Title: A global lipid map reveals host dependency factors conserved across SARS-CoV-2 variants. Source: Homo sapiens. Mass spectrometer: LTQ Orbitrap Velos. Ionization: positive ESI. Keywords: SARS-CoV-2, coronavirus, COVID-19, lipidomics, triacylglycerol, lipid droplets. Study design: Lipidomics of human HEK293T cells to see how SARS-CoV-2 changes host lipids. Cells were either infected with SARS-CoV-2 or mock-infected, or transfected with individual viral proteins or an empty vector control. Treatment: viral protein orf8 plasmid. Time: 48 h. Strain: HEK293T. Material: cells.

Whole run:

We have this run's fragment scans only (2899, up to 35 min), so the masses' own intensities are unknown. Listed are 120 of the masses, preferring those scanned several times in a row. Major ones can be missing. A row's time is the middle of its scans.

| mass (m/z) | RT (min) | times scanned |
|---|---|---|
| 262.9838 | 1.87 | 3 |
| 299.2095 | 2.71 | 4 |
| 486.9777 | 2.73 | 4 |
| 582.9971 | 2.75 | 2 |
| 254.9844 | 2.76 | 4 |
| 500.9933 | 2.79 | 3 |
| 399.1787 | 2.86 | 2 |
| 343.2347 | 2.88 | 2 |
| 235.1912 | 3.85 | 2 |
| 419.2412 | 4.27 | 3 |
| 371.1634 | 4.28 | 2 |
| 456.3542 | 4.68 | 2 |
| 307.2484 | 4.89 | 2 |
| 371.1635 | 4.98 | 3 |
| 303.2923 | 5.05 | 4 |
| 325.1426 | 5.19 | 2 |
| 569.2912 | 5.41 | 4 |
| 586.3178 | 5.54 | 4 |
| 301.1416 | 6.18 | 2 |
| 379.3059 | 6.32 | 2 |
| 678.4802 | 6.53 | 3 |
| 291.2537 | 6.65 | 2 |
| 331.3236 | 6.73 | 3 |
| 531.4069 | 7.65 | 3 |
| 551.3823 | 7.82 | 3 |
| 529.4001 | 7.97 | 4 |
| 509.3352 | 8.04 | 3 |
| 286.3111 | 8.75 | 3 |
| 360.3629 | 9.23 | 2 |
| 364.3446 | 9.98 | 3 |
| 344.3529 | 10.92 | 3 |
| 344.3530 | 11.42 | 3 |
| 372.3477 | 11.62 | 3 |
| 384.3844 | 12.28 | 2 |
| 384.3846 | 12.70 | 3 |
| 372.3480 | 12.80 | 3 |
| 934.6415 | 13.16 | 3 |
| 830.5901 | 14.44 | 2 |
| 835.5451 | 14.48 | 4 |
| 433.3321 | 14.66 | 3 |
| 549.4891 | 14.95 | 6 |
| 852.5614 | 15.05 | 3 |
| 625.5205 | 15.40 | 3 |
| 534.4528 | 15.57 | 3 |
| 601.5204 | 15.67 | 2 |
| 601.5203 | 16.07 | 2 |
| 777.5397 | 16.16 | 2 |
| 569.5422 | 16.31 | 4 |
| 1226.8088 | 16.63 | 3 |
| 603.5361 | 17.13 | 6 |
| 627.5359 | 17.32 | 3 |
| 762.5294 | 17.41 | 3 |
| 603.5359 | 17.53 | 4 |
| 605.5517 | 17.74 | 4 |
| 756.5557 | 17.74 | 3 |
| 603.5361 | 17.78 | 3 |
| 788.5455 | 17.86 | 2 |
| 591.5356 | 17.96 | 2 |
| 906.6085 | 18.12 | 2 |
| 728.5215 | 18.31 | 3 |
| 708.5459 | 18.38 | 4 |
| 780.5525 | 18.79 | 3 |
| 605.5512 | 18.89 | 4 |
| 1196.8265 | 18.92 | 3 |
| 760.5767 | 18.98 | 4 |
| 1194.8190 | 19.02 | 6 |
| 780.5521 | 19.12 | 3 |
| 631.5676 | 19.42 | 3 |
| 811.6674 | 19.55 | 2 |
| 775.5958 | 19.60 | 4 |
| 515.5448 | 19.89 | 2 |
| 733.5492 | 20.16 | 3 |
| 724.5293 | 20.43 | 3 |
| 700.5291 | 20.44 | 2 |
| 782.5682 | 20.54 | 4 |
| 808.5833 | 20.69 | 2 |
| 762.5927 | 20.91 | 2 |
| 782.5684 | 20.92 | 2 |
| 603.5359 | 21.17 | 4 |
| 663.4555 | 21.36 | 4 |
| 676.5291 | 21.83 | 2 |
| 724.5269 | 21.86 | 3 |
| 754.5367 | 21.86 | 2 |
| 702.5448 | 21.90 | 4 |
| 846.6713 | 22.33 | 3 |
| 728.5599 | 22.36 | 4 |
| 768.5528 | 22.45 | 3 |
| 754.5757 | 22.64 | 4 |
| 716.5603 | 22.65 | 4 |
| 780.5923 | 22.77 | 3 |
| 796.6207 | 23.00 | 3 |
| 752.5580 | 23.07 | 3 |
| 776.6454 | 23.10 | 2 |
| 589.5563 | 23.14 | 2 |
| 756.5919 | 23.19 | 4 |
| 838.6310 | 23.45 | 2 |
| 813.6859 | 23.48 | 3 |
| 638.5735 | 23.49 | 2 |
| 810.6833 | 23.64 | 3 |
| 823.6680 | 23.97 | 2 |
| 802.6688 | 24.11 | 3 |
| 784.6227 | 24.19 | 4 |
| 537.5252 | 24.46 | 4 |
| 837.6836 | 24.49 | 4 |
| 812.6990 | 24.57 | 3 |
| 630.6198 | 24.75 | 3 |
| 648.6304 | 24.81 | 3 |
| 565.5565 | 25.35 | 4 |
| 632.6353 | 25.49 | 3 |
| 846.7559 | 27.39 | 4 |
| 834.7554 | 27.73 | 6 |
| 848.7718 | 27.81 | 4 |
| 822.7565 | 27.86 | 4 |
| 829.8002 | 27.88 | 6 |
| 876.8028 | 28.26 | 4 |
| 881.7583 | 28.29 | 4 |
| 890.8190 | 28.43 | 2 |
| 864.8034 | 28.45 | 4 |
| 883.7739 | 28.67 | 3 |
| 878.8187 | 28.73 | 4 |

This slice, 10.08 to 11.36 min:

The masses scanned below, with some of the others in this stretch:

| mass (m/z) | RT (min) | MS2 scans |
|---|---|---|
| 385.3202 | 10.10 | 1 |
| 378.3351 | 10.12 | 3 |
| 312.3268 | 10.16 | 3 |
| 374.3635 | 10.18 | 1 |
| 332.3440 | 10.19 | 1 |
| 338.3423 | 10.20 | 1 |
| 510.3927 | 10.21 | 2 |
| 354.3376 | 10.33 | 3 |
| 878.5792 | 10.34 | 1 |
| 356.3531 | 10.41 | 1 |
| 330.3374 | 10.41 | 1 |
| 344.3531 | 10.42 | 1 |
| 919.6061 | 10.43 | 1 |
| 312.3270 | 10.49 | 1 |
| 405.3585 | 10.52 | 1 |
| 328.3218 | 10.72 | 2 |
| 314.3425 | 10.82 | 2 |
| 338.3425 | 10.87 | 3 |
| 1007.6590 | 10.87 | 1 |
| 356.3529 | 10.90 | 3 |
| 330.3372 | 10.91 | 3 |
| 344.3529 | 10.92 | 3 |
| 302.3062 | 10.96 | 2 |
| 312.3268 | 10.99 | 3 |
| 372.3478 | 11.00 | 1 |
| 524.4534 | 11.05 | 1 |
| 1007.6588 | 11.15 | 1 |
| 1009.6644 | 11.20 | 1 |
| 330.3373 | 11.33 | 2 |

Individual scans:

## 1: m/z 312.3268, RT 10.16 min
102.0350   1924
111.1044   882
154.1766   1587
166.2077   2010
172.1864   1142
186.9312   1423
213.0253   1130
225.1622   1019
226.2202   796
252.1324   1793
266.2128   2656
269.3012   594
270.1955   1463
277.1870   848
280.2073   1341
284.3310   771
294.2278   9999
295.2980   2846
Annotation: Tentative composition C20H42NO+. Some main peaks are unassigned, so the spectrum may be mixed.

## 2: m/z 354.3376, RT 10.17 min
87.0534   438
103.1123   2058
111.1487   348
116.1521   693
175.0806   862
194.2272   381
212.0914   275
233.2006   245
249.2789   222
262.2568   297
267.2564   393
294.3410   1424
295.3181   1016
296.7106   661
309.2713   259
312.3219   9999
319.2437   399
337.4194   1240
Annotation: Tentative composition C22H44NO2+. A better scan would help confirm this. Some main peaks are unassigned, so the spectrum may be mixed.

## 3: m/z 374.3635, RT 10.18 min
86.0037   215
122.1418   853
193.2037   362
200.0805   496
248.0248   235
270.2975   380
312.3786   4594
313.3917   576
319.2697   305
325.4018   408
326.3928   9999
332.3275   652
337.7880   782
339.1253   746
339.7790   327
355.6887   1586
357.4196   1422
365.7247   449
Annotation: Tentative composition C22H48NO3+. A better scan would help confirm this. Some main peaks are unassigned, so the spectrum may be mixed.

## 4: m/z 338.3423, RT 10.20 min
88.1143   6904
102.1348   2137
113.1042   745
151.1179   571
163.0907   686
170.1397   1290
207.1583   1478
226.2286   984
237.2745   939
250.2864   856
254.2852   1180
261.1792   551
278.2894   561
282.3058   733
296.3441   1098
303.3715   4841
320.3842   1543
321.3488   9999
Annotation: Tentative composition C22H44NO+. A better scan would help confirm this. Some main peaks are unassigned, so the spectrum may be mixed.

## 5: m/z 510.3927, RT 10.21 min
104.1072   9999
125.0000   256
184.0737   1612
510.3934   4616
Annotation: Likely the lipid LPC O-18:0 (C26H56NO6P, [M+H]+).
Fragment ions:
- 104.1072 = C5H14NO+
- 184.0737 = C5H15NO4P+
- 510.3934 = precursor

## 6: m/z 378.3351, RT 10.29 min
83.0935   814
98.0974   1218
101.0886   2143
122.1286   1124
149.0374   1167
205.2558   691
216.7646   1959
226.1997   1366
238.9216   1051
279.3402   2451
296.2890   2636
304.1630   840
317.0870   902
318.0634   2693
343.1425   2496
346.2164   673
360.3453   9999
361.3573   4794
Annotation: Ion formula C22H45NNaO2+; adduct and structure open. Another ion of the same compound would help confirm this. Some main peaks are unassigned, so the spectrum may be mixed.

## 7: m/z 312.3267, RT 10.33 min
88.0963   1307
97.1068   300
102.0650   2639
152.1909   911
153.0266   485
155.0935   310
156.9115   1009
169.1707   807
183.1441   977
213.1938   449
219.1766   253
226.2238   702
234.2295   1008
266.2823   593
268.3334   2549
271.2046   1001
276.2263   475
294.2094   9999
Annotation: Tentative composition C20H42NO+. A better scan would help confirm this. Some main peaks are unassigned, so the spectrum may be mixed.

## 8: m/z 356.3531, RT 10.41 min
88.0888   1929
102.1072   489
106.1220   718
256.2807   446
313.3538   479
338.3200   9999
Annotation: Tentative composition C22H46NO2+.

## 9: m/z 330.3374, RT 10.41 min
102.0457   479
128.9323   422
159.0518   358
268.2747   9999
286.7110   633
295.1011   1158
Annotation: Ion formula C20H44NO2+; adduct and structure open.

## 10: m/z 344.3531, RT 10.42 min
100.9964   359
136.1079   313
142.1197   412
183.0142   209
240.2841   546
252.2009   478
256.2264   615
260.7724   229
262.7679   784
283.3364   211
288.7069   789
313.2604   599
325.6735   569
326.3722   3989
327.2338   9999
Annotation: Tentative composition C21H46NO2+. Some main peaks are unassigned, so the spectrum may be mixed.

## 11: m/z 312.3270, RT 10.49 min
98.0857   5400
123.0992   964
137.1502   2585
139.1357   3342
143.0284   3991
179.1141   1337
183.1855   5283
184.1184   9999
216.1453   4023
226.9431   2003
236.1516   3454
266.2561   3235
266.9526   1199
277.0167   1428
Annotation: Tentative composition C20H42NO+. A better scan would help confirm this. Some main peaks are unassigned, so the spectrum may be mixed.

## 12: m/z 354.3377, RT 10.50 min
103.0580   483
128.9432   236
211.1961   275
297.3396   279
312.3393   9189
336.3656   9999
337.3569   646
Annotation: Tentative composition C22H44NO2+. Some main peaks are unassigned, so the spectrum may be mixed.

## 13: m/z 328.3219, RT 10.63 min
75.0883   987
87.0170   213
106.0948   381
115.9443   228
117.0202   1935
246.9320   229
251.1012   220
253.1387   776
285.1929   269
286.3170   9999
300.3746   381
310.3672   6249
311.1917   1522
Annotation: Tentative composition C20H42NO2+. Some main peaks are unassigned, so the spectrum may be mixed.

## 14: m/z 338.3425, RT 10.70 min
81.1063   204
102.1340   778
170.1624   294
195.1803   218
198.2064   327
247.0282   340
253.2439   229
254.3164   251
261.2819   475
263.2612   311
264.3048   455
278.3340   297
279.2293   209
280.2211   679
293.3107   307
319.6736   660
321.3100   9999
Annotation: Tentative composition C22H44NO+. A better scan would help confirm this. Some main peaks are unassigned, so the spectrum may be mixed.

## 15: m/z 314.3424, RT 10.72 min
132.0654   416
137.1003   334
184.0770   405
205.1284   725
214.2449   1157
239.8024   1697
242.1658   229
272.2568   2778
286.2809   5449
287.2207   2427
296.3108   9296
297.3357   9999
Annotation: Tentative composition C20H44NO+. A better scan would help confirm this. Some main peaks are unassigned, so the spectrum may be mixed.

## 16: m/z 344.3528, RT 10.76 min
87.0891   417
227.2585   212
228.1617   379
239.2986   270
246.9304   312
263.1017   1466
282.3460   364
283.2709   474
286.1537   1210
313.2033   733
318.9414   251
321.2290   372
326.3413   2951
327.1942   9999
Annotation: Tentative composition C21H46NO2+. Some main peaks are unassigned, so the spectrum may be mixed.

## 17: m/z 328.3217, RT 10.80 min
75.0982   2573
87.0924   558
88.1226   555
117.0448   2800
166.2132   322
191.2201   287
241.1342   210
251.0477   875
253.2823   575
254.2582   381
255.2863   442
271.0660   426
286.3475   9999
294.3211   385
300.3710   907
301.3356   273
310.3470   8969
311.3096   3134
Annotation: Tentative composition C20H42NO2+. Some main peaks are unassigned, so the spectrum may be mixed.

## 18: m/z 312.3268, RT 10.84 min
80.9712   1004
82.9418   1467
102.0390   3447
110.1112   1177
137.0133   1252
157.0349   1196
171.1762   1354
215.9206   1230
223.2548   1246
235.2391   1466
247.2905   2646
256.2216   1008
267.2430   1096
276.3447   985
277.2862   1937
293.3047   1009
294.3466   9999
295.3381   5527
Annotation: Tentative composition C20H42NO+. Some main peaks are unassigned, so the spectrum may be mixed.

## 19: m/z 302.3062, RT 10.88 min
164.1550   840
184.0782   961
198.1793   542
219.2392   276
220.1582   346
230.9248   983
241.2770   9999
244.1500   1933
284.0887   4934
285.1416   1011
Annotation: Ion C18H40NO2+, likely [M+H]+ of C18H39NO2; structure open.

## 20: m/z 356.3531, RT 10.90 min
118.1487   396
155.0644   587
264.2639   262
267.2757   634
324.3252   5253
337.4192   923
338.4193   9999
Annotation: Ion formula C22H46NO2+; adduct and structure open. Some main peaks are unassigned, so the spectrum may be mixed.

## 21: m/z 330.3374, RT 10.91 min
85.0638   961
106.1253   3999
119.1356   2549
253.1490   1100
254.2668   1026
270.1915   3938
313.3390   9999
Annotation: Tentative composition C20H44NO2+. Some main peaks are unassigned, so the spectrum may be mixed.

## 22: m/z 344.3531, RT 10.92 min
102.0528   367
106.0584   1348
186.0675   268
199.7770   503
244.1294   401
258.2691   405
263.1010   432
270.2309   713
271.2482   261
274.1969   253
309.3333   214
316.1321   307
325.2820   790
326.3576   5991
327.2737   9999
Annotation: Tentative composition C21H46NO2+. A better scan would help confirm this. Some main peaks are unassigned, so the spectrum may be mixed.

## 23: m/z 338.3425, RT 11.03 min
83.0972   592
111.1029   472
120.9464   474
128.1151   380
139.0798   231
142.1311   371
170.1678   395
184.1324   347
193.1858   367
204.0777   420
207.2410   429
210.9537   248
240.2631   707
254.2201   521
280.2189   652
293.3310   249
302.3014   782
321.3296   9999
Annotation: Tentative composition C22H44NO+. A better scan would help confirm this. Some main peaks are unassigned, so the spectrum may be mixed.

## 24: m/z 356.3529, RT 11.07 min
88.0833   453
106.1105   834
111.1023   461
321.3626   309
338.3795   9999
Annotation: Ion formula C22H46NO2+; adduct and structure open. Some main peaks are unassigned, so the spectrum may be mixed.

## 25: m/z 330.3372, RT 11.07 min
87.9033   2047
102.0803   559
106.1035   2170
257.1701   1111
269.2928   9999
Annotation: Tentative composition C20H44NO2+. Some main peaks are unassigned, so the spectrum may be mixed.

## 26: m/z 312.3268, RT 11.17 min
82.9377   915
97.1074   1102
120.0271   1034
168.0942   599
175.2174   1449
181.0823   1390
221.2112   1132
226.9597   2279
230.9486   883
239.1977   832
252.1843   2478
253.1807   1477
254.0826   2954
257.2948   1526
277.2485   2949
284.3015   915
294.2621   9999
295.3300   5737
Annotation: Tentative composition C20H42NO+. A better scan would help confirm this. Some main peaks are unassigned, so the spectrum may be mixed.

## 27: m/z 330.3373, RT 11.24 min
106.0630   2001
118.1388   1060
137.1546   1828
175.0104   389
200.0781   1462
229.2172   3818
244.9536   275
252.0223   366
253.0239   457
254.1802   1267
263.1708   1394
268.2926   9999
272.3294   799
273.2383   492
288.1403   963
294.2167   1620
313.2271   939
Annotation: Ion formula C20H44NO2+; adduct and structure open. Some main peaks are unassigned, so the spectrum may be mixed.

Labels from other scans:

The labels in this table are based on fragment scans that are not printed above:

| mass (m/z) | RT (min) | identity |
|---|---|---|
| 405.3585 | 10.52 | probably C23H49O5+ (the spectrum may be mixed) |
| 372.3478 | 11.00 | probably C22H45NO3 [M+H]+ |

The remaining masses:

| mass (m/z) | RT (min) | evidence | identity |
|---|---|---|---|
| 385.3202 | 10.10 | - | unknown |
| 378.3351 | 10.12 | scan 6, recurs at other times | probably C22H45NNaO2+ (the spectrum may be mixed) (perhaps background, or a peak's tail) |
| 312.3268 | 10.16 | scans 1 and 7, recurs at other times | tentatively C20H42NO+ (the spectrum may be mixed) (perhaps background, or a peak's tail) |
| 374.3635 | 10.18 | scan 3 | tentatively C22H48NO3+ (the spectrum may be mixed) |
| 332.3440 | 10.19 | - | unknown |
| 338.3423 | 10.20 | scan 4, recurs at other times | tentatively C22H44NO+ (the spectrum may be mixed) (perhaps background, or a peak's tail) |
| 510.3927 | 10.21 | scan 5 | likely LPC O-18:0, C26H56NO6P [M+H]+ |
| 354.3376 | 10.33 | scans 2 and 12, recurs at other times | tentatively C22H44NO2+ (the spectrum may be mixed) (perhaps background, or a peak's tail) |
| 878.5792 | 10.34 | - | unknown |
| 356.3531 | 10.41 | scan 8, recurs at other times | tentatively C22H46NO2+ (perhaps background, or a peak's tail) |
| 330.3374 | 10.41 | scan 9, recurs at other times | probably C20H44NO2+ (perhaps background, or a peak's tail) |
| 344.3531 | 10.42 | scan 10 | tentatively C21H46NO2+ (the spectrum may be mixed) |
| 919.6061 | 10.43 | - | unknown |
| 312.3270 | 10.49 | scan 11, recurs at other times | tentatively C20H42NO+ (the spectrum may be mixed) (perhaps background, or a peak's tail) |
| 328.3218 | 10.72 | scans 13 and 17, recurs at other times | tentatively C20H42NO2+ (the spectrum may be mixed) (perhaps background, or a peak's tail) |
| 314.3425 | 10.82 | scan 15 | tentatively C20H44NO+ (the spectrum may be mixed) |
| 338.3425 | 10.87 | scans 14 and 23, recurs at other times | tentatively C22H44NO+ (the spectrum may be mixed) (perhaps background, or a peak's tail) |
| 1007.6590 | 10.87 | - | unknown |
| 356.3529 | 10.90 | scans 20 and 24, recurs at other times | probably C22H46NO2+ (the spectrum may be mixed) (perhaps background, or a peak's tail) |
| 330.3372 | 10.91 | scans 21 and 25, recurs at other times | tentatively C20H44NO2+ (the spectrum may be mixed) (perhaps background, or a peak's tail) |
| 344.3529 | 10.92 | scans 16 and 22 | tentatively C21H46NO2+ (the spectrum may be mixed) |
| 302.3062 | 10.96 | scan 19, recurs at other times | probably C18H39NO2 [M+H]+ (perhaps background, or a peak's tail) |
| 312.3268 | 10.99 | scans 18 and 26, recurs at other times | tentatively C20H42NO+ (the spectrum may be mixed) (perhaps background, or a peak's tail) |
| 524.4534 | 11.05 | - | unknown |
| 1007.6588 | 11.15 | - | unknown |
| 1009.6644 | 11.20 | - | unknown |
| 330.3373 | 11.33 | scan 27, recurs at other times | probably C20H44NO2+ (the spectrum may be mixed) (perhaps background, or a peak's tail) |